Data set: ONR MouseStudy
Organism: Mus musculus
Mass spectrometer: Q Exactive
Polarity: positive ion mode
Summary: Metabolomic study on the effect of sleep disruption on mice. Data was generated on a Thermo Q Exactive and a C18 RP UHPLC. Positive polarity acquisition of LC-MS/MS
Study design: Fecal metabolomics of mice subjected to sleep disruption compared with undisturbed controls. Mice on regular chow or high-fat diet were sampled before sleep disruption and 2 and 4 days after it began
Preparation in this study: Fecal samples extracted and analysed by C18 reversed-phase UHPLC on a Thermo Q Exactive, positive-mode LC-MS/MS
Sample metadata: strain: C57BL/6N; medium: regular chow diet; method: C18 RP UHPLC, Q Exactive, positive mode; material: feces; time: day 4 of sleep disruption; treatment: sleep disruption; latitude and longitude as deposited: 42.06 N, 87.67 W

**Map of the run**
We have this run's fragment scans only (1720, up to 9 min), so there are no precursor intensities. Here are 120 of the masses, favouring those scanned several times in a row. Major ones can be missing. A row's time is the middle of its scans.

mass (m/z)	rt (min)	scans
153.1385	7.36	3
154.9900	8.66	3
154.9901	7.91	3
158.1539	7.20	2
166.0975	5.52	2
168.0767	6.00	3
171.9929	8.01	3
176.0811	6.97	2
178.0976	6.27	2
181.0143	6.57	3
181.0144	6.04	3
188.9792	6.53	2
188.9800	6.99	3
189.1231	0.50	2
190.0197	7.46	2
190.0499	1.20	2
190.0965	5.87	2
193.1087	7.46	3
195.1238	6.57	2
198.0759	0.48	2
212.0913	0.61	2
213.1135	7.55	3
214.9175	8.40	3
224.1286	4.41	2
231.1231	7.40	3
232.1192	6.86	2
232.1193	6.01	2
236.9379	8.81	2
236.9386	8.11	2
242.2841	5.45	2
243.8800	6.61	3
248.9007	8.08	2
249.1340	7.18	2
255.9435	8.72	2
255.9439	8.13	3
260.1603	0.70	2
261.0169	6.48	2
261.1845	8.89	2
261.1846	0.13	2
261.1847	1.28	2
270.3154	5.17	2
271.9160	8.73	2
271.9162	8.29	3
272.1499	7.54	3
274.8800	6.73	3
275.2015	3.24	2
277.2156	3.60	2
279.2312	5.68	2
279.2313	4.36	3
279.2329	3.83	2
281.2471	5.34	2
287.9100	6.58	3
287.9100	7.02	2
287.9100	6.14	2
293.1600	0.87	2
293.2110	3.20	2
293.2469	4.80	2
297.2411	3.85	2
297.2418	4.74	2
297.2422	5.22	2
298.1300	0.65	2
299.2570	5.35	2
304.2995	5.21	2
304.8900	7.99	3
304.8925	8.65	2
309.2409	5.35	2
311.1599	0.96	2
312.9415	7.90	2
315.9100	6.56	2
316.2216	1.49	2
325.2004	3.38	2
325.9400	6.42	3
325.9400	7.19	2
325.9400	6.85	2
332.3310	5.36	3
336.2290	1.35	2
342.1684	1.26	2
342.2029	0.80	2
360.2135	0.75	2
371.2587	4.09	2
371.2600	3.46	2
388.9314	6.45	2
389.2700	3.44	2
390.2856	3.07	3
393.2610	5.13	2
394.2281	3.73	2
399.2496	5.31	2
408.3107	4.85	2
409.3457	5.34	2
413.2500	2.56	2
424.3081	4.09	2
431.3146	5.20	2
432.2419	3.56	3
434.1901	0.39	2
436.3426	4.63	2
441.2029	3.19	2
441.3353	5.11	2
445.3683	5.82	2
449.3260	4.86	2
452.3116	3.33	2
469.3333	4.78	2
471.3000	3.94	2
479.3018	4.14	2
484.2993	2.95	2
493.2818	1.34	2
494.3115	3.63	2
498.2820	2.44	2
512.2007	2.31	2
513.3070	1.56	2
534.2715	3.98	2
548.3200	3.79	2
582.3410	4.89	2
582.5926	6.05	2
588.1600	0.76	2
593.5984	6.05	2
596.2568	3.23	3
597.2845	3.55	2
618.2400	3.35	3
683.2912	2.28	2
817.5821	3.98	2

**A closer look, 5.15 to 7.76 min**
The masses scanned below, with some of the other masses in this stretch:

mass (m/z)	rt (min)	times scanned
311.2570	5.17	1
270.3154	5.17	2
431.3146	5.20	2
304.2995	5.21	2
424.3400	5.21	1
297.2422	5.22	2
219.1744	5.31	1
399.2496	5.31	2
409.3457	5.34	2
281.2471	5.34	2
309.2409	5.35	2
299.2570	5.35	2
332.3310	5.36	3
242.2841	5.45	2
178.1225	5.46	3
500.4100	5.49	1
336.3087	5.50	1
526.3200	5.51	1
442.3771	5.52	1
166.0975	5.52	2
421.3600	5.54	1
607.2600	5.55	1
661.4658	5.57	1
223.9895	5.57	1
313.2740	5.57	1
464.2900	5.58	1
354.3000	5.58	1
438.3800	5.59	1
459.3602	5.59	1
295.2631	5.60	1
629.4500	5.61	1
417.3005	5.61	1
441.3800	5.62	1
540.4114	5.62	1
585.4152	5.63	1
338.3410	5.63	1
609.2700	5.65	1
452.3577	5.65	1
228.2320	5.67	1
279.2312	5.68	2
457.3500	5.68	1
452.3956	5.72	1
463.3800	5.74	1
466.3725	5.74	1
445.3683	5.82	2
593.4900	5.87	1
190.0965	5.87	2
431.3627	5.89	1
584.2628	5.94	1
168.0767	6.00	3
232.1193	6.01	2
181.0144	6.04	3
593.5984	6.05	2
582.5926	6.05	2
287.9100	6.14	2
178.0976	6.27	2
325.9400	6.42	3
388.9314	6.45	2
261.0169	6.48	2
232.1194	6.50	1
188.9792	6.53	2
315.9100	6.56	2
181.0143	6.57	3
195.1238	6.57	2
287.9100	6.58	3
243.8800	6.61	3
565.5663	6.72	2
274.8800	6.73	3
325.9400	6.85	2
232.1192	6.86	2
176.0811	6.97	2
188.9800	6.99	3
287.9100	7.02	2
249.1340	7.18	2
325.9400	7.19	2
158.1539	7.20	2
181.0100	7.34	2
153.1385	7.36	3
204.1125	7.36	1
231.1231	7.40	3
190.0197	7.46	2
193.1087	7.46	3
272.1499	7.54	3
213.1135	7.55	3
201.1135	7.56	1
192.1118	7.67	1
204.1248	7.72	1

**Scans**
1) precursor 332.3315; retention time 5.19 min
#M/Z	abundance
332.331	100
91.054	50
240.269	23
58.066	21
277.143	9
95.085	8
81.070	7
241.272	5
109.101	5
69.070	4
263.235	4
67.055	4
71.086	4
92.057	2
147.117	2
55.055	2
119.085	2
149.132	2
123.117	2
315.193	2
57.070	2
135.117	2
[M]+ of C23H42N; probably Benzyl-dimethyl-tetradecylammonium, CCCCCCCCCCCCCC[N+](C)(C)Cc1ccccc1 or a near isomer. Confidence 0.88. Class: Benzene and substituted derivatives.
Fragment ions:
332.331 C23H42N+ precursor
240.269 C16H34N+ (C7H8 lost)
147.117 C11H15+
119.085 C9H11+
109.101 C8H13+
95.085 C7H11+
91.054 C7H7+
81.070 C6H9+
71.086 C5H11+
69.070 C5H9+
67.055 C5H7+
58.066 C3H8N+
55.055 C4H7+

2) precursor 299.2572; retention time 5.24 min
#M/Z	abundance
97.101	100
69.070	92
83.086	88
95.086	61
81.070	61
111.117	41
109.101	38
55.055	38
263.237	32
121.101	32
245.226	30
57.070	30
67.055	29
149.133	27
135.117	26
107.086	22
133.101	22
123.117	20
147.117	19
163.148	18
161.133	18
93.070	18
Composition C18H35O3+; not identified further. Confidence 1.00.
Fragment ions:
263.237 C18H31O+ (2 H2O lost)
245.226 C18H29+ (3 H2O lost)
163.148 C12H19+
161.133 C12H17+
149.133 C11H17+
147.117 C11H15+
135.117 C10H15+
133.101 C10H13+
123.117 C9H15+
121.101 C9H13+
111.117 C8H15+
109.101 C8H13+
107.086 C8H11+
97.101 C7H13+
95.086 C7H11+
93.070 C7H9+
83.086 C6H11+
81.070 C6H9+
69.070 C5H9+
67.055 C5H7+
57.070 C4H9+
55.055 C4H7+

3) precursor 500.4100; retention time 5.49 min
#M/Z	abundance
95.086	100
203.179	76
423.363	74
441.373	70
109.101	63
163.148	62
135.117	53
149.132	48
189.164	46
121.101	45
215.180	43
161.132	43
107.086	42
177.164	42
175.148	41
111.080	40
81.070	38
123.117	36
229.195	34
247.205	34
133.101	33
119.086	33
Ion formula probably C32H54NO3+. Confidence 0.76.
Fragment ions:
441.373 C30H49O2+ (C2H5NO lost)
423.363 C30H47O+ (C2H7NO2 lost)
247.205 C17H27O+
229.195 C17H25+
215.180 C16H23+
203.179 C15H23+
189.164 C14H21+
177.164 C13H21+
175.148 C13H19+
163.148 C12H19+
161.132 C12H17+
149.132 C11H17+
135.117 C10H15+
133.101 C10H13+
123.117 C9H15+
121.101 C9H13+
119.086 C9H11+
111.080 C7H11O+
109.101 C8H13+
107.086 C8H11+
95.086 C7H11+
81.070 C6H9+

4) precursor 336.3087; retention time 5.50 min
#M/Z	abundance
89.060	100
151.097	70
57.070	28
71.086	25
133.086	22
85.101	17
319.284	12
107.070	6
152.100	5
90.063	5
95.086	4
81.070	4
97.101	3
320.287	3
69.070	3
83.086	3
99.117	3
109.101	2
[M+NH4]+ of C18H38O4; probably Triethylene Glycol Monododecyl Ether, CCCCCCCCCCCCOCCOCCOCCO or a near isomer. Confidence 0.79. Class: Organooxygen compounds.
Fragment ions:
319.284 C18H39O4+ (NH3 lost)
151.097 C6H15O4+
107.070 C4H11O3+
95.086 C7H11+
85.101 C6H13+
71.086 C5H11+
57.070 C4H9+

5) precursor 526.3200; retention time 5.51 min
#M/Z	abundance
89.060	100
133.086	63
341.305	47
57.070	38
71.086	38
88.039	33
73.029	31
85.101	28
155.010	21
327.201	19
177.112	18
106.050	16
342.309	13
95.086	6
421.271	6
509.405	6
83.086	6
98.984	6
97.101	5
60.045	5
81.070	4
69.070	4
Small ions: 106.050 C3H8NO3+, 97.101 C7H13+, 95.086 C7H11+, 89.060 C4H9O2+, 88.039 C3H6NO2+, 85.101 C6H13+, 83.086 C6H11+, 73.029 C3H5O2+, 71.086 C5H11+, 57.070 C4H9+. Often a marker: 89.060 (polyethylene glycol unit); isomers are possible. No formula scored well. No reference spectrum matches.

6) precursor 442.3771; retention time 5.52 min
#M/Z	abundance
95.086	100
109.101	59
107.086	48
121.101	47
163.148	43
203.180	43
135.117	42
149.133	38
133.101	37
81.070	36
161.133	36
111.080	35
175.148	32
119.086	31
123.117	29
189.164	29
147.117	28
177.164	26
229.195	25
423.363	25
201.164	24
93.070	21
Composition C30H49O2+; not identified further. Confidence 0.93. Class: Prenol lipids. The selected precursor is its M+1 isotope peak.

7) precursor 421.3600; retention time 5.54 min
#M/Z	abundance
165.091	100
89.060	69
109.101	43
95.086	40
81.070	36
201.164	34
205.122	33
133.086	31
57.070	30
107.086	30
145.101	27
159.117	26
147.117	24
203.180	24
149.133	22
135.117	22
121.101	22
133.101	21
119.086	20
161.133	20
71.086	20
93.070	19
Small ions: 161.133 C12H17+, 159.117 C12H15+, 149.133 C11H17+, 147.117 C11H15+, 145.101 C11H13+, 135.117 C10H15+, 133.101 C10H13+, 121.101 C9H13+, 119.086 C9H11+, 109.101 C8H13+, 107.086 C8H11+, 95.086 C7H11+, 93.070 C7H9+, 89.060 C4H9O2+, 81.070 C6H9+, 71.086 C5H11+, 57.070 C4H9+. Often a marker: 89.060 (polyethylene glycol unit); isomers are possible. No formula scored well. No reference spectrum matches.

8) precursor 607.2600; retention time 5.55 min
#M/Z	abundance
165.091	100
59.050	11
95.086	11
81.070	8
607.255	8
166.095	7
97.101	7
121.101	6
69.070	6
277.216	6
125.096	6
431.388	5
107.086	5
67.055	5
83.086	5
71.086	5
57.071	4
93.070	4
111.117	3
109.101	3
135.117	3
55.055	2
Small ions: 121.101 C9H13+, 107.086 C8H11+, 97.101 C7H13+, 95.086 C7H11+, 81.070 C6H9+, 69.070 C5H9+, 59.050 C3H7O+. Tentative formulas, best first: C27H43O15+ 0.46. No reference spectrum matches.

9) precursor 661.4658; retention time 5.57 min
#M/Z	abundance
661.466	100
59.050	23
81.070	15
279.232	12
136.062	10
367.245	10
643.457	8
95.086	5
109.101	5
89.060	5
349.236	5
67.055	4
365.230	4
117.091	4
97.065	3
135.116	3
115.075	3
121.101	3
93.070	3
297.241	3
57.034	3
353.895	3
Ion formula probably C37H66NaO8+. This ion alone may not settle the call. Confidence 0.71.
Fragment ions:
661.466 C37H66NaO8+ precursor
643.457 C37H64NaO7+ (H2O lost)
367.245 C19H36NaO5+
365.230 C19H34NaO5+
279.232 C18H31O2+
135.116 C10H15+
121.101 C9H13+
117.091 C6H13O2+
115.075 C6H11O2+
109.101 C8H13+
97.065 C6H9O+
95.086 C7H11+
93.070 C7H9+
81.070 C6H9+
67.055 C5H7+
59.050 C3H7O+
57.034 C3H5O+

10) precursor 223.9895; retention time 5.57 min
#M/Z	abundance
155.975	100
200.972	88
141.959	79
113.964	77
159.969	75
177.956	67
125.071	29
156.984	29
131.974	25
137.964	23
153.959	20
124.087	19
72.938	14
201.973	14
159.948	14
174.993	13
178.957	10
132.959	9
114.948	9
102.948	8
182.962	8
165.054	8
Reads as inorganic or metal-containing ion. Confidence 0.80.

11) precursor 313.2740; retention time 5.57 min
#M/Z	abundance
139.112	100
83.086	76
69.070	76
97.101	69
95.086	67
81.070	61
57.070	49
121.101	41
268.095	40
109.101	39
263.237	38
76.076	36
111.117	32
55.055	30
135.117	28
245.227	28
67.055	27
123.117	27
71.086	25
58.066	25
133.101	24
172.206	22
Likely formula C19H36O3 ([M+H]+, ion C19H37O3+). Confidence 0.75.
Fragment ions:
263.237 C18H31O+
245.227 C18H29+
139.112 C9H15O+
135.117 C10H15+
133.101 C10H13+
123.117 C9H15+
121.101 C9H13+
111.117 C8H15+
109.101 C8H13+
97.101 C7H13+
95.086 C7H11+
83.086 C6H11+
81.070 C6H9+
71.086 C5H11+
69.070 C5H9+
67.055 C5H7+
57.070 C4H9+
55.055 C4H7+

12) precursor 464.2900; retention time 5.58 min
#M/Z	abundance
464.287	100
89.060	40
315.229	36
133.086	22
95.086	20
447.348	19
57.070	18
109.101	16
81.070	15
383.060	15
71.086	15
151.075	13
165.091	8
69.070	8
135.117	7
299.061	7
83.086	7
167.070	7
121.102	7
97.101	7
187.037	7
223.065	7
Small ions: 135.117 C10H15+, 121.102 C9H13+, 109.101 C8H13+, 97.101 C7H13+, 95.086 C7H11+, 89.060 C4H9O2+, 83.086 C6H11+, 81.070 C6H9+, 71.086 C5H11+, 69.070 C5H9+, 57.070 C4H9+. Often a marker: 89.060 (polyethylene glycol unit); isomers are possible. No formula scored well. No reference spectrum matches.

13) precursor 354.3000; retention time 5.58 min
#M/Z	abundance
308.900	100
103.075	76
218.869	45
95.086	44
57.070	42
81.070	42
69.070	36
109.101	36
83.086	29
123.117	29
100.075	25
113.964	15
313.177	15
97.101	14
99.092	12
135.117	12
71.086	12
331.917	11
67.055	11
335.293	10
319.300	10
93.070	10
Ion formula probably C21H40NO3+. Confidence 0.57.
Fragment ions:
135.117 C10H15+
123.117 C9H15+
109.101 C8H13+
103.075 C5H11O2+
100.075 C5H10NO+
97.101 C7H13+
95.086 C7H11+
93.070 C7H9+
83.086 C6H11+
81.070 C6H9+
71.086 C5H11+
69.070 C5H9+
67.055 C5H7+
57.070 C4H9+

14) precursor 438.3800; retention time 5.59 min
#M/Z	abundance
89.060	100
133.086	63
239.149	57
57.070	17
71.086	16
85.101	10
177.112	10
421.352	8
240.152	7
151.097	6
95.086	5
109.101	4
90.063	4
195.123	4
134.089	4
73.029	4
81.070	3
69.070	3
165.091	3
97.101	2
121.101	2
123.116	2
Likely formula C23H48O6 ([M+NH4]+, ion C23H52NO6+). Confidence 0.88.
Structure candidates for C23H48O6 [M+NH4]+, most likely first:
2-[2-[2-[2-(2-tridecoxyethoxy)ethoxy]ethoxy]ethoxy]ethanol, CCCCCCCCCCCCCOCCOCCOCCOCCOCCO (13%)
CCCCCCCCCCCC(C)OCCOCCOCCOCCOCCO (in silico) (8%)
CCCCCCCC(CCCCC)OCCOCCOCCOCCOCCO (3%)
none of these (76%)
Fragment ions:
421.352 C23H49O6+ (NH3 lost)
239.149 C10H23O6+
195.123 C8H19O5+
151.097 C6H15O4+
109.101 C8H13+
95.086 C7H11+
85.101 C6H13+
71.086 C5H11+
57.070 C4H9+

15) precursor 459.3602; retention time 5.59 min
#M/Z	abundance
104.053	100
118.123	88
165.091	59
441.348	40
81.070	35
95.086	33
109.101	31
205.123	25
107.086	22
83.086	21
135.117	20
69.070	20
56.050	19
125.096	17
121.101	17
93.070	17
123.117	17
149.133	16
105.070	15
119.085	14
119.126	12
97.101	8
Likely formula C25H50N2O3S ([M+H]+, ion C25H51N2O3S+). Confidence 0.77. Class: Carboxylic acids and derivatives. A better scan would help confirm this.
Fragment ions:
441.348 C25H49N2O2S+ (H2O lost)
205.123 C13H17O2+
165.091 C10H13O2+
149.133 C11H17+
135.117 C10H15+
125.096 C8H13O+
123.117 C9H15+
121.101 C9H13+
119.085 C9H11+
118.123 C6H16NO+
109.101 C8H13+
107.086 C8H11+
105.070 C8H9+
104.053 C4H10NS+
97.101 C7H13+
95.086 C7H11+
93.070 C7H9+
83.086 C6H11+
81.070 C6H9+
69.070 C5H9+
56.050 C3H6N+

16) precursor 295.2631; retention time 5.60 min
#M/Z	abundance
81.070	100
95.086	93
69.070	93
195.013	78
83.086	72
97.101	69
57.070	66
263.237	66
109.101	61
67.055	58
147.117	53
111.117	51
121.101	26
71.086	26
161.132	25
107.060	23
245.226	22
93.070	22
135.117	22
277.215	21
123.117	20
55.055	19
Composition C19H35O2+; not identified further. Confidence 1.00. Class: Fatty Acyls.
Fragment ions:
263.237 C18H31O+ (CH4O lost)
245.226 C18H29+
161.132 C12H17+
147.117 C11H15+
135.117 C10H15+
123.117 C9H15+
121.101 C9H13+
111.117 C8H15+
109.101 C8H13+
97.101 C7H13+
95.086 C7H11+
93.070 C7H9+
83.086 C6H11+
81.070 C6H9+
71.086 C5H11+
69.070 C5H9+
67.055 C5H7+
57.070 C4H9+
55.055 C4H7+

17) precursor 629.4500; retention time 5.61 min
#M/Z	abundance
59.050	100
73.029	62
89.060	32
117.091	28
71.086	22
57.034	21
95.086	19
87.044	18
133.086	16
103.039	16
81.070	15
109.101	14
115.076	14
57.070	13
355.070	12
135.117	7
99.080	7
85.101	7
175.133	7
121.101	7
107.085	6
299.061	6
Small ions: 135.117 C10H15+, 121.101 C9H13+, 109.101 C8H13+, 107.085 C8H11+, 103.039 C4H7O3+, 95.086 C7H11+, 89.060 C4H9O2+, 87.044 C4H7O2+, 85.101 C6H13+, 81.070 C6H9+, 73.029 C3H5O2+, 71.086 C5H11+, 59.050 C3H7O+, 57.070 C4H9+, 57.034 C3H5O+. Often a marker: 89.060 (polyethylene glycol unit); isomers are possible. No formula scored well. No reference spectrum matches.

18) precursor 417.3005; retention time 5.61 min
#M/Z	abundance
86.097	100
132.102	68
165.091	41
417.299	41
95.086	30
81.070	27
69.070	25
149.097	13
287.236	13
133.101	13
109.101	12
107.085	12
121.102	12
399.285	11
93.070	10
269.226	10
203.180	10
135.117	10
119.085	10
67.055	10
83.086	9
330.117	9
Small ions: 149.097 C10H13O+, 135.117 C10H15+, 133.101 C10H13+, 121.102 C9H13+, 119.085 C9H11+, 109.101 C8H13+, 107.085 C8H11+, 95.086 C7H11+, 93.070 C7H9+, 86.097 C5H12N+, 83.086 C6H11+, 81.070 C6H9+, 69.070 C5H9+, 67.055 C5H7+. Often a marker: 86.097 (leucine or isoleucine immonium); isomers are possible. No formula scored well. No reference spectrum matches.

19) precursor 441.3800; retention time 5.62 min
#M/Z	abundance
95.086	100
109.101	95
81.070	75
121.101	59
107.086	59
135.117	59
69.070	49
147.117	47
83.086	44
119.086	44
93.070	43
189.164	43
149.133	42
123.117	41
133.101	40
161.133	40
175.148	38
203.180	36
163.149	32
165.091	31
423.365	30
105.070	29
Small ions: 163.149 C12H19+, 161.133 C12H17+, 149.133 C11H17+, 147.117 C11H15+, 135.117 C10H15+, 133.101 C10H13+, 123.117 C9H15+, 121.101 C9H13+, 119.086 C9H11+, 109.101 C8H13+, 107.086 C8H11+, 105.070 C8H9+, 95.086 C7H11+, 93.070 C7H9+, 83.086 C6H11+, 81.070 C6H9+, 69.070 C5H9+. Tentative formulas, best first: C24H49N4O3+ 0.26. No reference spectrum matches. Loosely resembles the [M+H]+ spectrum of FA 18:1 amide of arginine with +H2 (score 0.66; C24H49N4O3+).

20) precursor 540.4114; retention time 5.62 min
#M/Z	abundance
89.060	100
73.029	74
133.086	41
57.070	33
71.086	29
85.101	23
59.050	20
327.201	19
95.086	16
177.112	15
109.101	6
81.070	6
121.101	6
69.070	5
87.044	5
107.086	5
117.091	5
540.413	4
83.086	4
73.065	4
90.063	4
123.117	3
Likely formula C27H54O9 ([M+NH4]+, ion C27H58NO9+). Confidence 0.80.
Structure candidates for C27H54O9 [M+NH4]+, most likely first:
CCCCCCCCCCCCC(=O)OCCOCCOCCOCCOCCOCCOCCO (in silico) (12%)
none of these (88%)
Fragment ions:
540.413 C27H58NO9+ precursor
327.201 C14H31O8+
177.112 C8H17O4+
133.086 C6H13O3+
121.101 C9H13+
117.091 C6H13O2+
109.101 C8H13+
107.086 C8H11+
95.086 C7H11+
89.060 C4H9O2+
87.044 C4H7O2+
85.101 C6H13+
83.086 C6H11+
81.070 C6H9+
73.029 C3H5O2+
71.086 C5H11+
69.070 C5H9+
59.050 C3H7O+
57.070 C4H9+

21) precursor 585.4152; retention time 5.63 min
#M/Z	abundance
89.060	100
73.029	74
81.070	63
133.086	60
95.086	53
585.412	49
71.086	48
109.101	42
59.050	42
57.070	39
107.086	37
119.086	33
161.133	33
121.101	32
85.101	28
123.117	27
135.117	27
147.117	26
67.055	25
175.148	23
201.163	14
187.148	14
Composition C36H57O6+; not identified further. This ion alone may not settle the call. Confidence 0.91.
Fragment ions:
585.412 C36H57O6+ precursor
201.163 C15H21+
187.148 C14H19+
175.148 C13H19+
161.133 C12H17+
147.117 C11H15+
135.117 C10H15+
123.117 C9H15+
121.101 C9H13+
119.086 C9H11+
109.101 C8H13+
107.086 C8H11+
95.086 C7H11+
85.101 C6H13+
81.070 C6H9+
73.029 C3H5O2+
71.086 C5H11+
67.055 C5H7+
59.050 C3H7O+
57.070 C4H9+

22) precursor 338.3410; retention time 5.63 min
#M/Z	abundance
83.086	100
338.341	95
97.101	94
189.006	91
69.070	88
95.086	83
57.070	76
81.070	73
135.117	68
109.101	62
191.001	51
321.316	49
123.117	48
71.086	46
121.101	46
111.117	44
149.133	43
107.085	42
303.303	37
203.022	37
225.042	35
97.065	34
A weak lead: FA 22:1 amide, C22H43NO, [M+H]+. Confidence 0.56.
Fragment ions:
338.341 C22H44NO+ precursor
321.316 C22H41O+ (NH3 lost)
303.303 C22H39+ (H2O + NH3 lost)
149.133 C11H17+
135.117 C10H15+
123.117 C9H15+
121.101 C9H13+
111.117 C8H15+
109.101 C8H13+
107.085 C8H11+
97.101 C7H13+
97.065 C6H9O+
95.086 C7H11+
83.086 C6H11+
81.070 C6H9+
71.086 C5H11+
69.070 C5H9+
57.070 C4H9+

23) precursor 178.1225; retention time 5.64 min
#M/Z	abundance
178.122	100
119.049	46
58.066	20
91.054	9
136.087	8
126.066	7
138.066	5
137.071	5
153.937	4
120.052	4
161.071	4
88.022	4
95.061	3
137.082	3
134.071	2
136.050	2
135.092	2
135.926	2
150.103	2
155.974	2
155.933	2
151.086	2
Likely formula C11H15NO ([M+H]+, ion C11H16NO+). A better scan would help confirm this. Confidence 0.90.
Fragment ions:
178.122 C11H16NO+ precursor
119.049 C8H7O+ (C3H9N lost)
91.054 C7H7+ (C4H9NO lost)
58.066 C3H8N+

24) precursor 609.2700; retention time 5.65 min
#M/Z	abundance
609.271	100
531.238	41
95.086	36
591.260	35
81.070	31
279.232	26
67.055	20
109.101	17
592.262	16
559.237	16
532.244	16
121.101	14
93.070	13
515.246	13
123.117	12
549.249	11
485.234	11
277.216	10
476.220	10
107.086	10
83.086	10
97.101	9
Likely formula C35H36N4O6 ([M+H]+, ion C35H37N4O6+). A better scan would help confirm this. Confidence 0.85.
Fragment ions:
609.271 C35H37N4O6+ precursor
591.260 C35H35N4O5+ (H2O lost)
559.237 C34H31N4O4+
549.249 C33H33N4O4+ (C2H4O2 lost)
531.238 C33H31N4O3+ (C2H6O3 lost)
123.117 C9H15+
121.101 C9H13+
109.101 C8H13+
107.086 C8H11+
97.101 C7H13+
95.086 C7H11+
93.070 C7H9+
83.086 C6H11+
81.070 C6H9+
67.055 C5H7+

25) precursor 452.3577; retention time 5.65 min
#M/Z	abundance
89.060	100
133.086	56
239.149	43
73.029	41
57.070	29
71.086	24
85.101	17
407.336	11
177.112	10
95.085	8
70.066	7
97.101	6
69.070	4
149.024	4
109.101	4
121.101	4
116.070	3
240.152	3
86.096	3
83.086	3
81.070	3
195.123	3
Likely formula C23H46O7 ([M+NH4]+, ion C23H50NO7+). Confidence 0.85. Class: Carboxylic acids and derivatives.
Structure candidates for C23H46O7 [M+NH4]+, most likely first:
CCCCCCCCCCCCOCCOCCOCCOCCOCCOC=O (in silico) (9%)
C=CCCCCCCCCCOCCOCCOCCOCCOCCOCCO (7%)
none of these (84%)
Fragment ions:
407.336 C22H47O6+ (CH3NO lost)
239.149 C10H23O6+
177.112 C8H17O4+
133.086 C6H13O3+
97.101 C7H13+
95.085 C7H11+
89.060 C4H9O2+
85.101 C6H13+
73.029 C3H5O2+
71.086 C5H11+
69.070 C5H9+
57.070 C4H9+

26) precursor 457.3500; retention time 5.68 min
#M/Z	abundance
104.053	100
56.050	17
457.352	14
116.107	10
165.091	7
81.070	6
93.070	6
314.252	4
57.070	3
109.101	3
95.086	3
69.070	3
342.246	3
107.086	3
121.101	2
Composition C24H50NaO6+; not identified further. This ion alone may not settle the call. Some main peaks are unassigned, so the spectrum may be mixed.

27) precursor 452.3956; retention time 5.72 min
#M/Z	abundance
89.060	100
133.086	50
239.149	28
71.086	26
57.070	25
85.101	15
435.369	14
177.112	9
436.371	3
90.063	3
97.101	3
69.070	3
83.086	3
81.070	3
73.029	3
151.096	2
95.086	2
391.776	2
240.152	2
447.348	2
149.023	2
[M+NH4]+ of C24H50O6; a weak lead is CCCCCCCCCCCCCCOCCOCCOCCOCCOCCO or something close to it. Confidence 0.55. Class: Organooxygen compounds.
Fragment ions:
435.369 C24H51O6+ (NH3 lost)
239.149 C10H23O6+
85.101 C6H13+
71.086 C5H11+
57.070 C4H9+

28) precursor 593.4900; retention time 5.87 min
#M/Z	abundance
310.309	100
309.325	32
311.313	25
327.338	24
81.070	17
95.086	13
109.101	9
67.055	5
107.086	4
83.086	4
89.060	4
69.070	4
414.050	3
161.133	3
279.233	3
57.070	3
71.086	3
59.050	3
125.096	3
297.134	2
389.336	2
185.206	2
Small ions: 109.101 C8H13+, 95.086 C7H11+, 81.070 C6H9+, 67.055 C5H7+. No formula scored well. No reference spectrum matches.

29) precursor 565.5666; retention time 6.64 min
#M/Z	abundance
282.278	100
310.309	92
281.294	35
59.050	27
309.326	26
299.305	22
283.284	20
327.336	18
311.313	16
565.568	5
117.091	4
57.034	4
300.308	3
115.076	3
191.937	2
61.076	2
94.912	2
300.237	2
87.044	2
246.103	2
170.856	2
Likely formula C36H72N2O2 ([M+H]+, ion C36H73N2O2+). Confidence 1.00.
Structure candidates for C36H72N2O2 [M+H]+, most likely first:
N-[2-(hexadecanoylamino)ethyl]octadecanamide, CCCCCCCCCCCCCCCCCC(=O)NCCNC(=O)CCCCCCCCCCCCCCC (56%)
none of these (44%)
Fragment ions:
565.568 C36H73N2O2+ precursor
327.336 C20H43N2O+
310.309 C20H40NO+
309.326 C20H41N2+
299.305 C18H39N2O+
282.278 C18H36NO+
281.294 C18H37N2+
117.091 C6H13O2+
59.050 C3H7O+

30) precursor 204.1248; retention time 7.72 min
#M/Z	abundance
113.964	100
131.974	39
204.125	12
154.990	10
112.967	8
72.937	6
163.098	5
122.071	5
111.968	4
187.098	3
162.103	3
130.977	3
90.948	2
Ion formula probably C10H14N5+. This spectrum alone may not be enough to confirm it. Some main peaks are unassigned, so the spectrum may be mixed.

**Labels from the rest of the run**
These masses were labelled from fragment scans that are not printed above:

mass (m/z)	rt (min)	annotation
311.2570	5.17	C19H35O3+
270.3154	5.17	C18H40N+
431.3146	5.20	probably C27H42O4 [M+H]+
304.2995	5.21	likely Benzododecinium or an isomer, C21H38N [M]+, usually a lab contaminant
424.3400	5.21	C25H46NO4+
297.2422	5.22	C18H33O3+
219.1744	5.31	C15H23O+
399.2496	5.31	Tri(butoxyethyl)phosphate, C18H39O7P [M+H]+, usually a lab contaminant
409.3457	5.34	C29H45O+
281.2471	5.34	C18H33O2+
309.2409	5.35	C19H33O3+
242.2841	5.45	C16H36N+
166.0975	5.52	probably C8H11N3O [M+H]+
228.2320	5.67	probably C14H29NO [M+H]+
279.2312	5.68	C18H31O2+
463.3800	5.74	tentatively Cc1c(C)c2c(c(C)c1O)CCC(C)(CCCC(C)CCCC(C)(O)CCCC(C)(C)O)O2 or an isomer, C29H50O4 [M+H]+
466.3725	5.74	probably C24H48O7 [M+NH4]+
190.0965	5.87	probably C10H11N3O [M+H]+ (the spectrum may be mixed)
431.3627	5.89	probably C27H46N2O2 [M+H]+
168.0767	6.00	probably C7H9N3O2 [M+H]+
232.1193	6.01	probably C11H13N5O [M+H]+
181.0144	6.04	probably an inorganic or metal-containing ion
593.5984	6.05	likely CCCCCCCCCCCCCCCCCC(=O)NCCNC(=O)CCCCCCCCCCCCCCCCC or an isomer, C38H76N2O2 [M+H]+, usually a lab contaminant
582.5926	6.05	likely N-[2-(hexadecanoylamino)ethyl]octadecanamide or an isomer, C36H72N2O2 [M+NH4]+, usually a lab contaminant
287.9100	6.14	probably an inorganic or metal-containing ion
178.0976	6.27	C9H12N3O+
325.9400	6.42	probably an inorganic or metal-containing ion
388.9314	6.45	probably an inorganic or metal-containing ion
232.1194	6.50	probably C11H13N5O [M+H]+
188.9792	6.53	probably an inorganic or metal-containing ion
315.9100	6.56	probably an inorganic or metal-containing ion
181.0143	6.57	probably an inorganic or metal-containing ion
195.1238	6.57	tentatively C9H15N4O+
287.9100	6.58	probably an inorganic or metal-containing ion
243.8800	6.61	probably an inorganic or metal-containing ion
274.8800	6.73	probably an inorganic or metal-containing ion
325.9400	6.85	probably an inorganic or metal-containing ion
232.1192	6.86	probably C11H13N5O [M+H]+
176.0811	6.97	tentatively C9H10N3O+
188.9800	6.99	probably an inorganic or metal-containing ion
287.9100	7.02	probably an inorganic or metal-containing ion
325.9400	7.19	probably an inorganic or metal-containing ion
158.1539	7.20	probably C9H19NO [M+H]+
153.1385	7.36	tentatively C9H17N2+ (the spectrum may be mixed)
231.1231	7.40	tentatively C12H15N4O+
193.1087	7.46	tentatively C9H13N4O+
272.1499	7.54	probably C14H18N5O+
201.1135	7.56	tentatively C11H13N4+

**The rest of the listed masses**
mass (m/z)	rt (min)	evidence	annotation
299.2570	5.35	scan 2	C18H35O3+
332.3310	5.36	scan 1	likely Benzyl-dimethyl-tetradecylammonium or an isomer, C23H42N [M]+, usually a lab contaminant
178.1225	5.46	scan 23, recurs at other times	probably C11H15NO [M+H]+ (perhaps background, or a peak's tail)
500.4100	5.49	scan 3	tentatively C32H54NO3+
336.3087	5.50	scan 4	likely Triethylene Glycol Monododecyl Ether or an isomer, C18H38O4 [M+NH4]+, usually a lab contaminant
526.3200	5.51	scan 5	unlabelled
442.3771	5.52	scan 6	perhaps an isotope peak of C30H49O2+
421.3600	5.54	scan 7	unlabelled
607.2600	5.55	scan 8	unlabelled
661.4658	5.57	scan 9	tentatively C37H66NaO8+
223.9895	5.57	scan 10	probably an inorganic or metal-containing ion
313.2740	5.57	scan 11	probably C19H36O3 [M+H]+
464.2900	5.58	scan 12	unlabelled
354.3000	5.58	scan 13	tentatively C21H40NO3+
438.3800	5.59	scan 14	probably C23H48O6 [M+NH4]+
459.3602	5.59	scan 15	probably C25H50N2O3S [M+H]+
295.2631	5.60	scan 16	C19H35O2+
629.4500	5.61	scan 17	unlabelled
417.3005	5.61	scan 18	unlabelled
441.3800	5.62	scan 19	unlabelled
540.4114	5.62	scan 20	probably C27H54O9 [M+NH4]+
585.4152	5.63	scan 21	probably C36H57O6+
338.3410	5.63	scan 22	tentatively FA 22:1 amide, C22H43NO [M+H]+, usually a lab contaminant
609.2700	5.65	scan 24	probably C35H36N4O6 [M+H]+
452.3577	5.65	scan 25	probably C23H46O7 [M+NH4]+
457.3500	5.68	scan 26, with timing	probably [M+Na]+ of the molecule that gives 452.3956 (tentatively CCCCCCCCCCCCCCOCCOCCOCCOCCOCCO or an isomer), usually a lab contaminant
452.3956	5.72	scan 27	tentatively CCCCCCCCCCCCCCOCCOCCOCCOCCOCCO or an isomer, C24H50O6 [M+NH4]+, usually a lab contaminant
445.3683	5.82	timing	probably [M+H-H2O]+ of the molecule that gives 463.3800 (C29H50O4)
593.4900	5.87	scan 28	unlabelled
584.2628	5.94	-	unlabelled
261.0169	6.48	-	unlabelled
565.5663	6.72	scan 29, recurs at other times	probably C36H72N2O2 [M+H]+ (perhaps background, or a peak's tail)
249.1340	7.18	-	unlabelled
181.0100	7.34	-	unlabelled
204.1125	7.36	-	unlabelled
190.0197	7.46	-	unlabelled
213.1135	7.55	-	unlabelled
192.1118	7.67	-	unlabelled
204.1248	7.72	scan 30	tentatively C10H14N5+ (the spectrum may be mixed)

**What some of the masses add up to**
- At 5.72 min, 2 masses probably come from one molecule, tentatively CCCCCCCCCCCCCCOCCOCCOCCOCCOCCO or an isomer (C24H50O6), usually a lab contaminant: 452.3956 [M+NH4]+ and 457.3500 [M+Na]+.
- At 5.74 min, 2 masses probably come from one molecule, tentatively Cc1c(C)c2c(c(C)c1O)CCC(C)(CCCC(C)CCCC(C)(O)CCCC(C)(C)O)O2 or an isomer (C29H50O4): 463.3800 [M+H]+ and 445.3683 [M+H-H2O]+.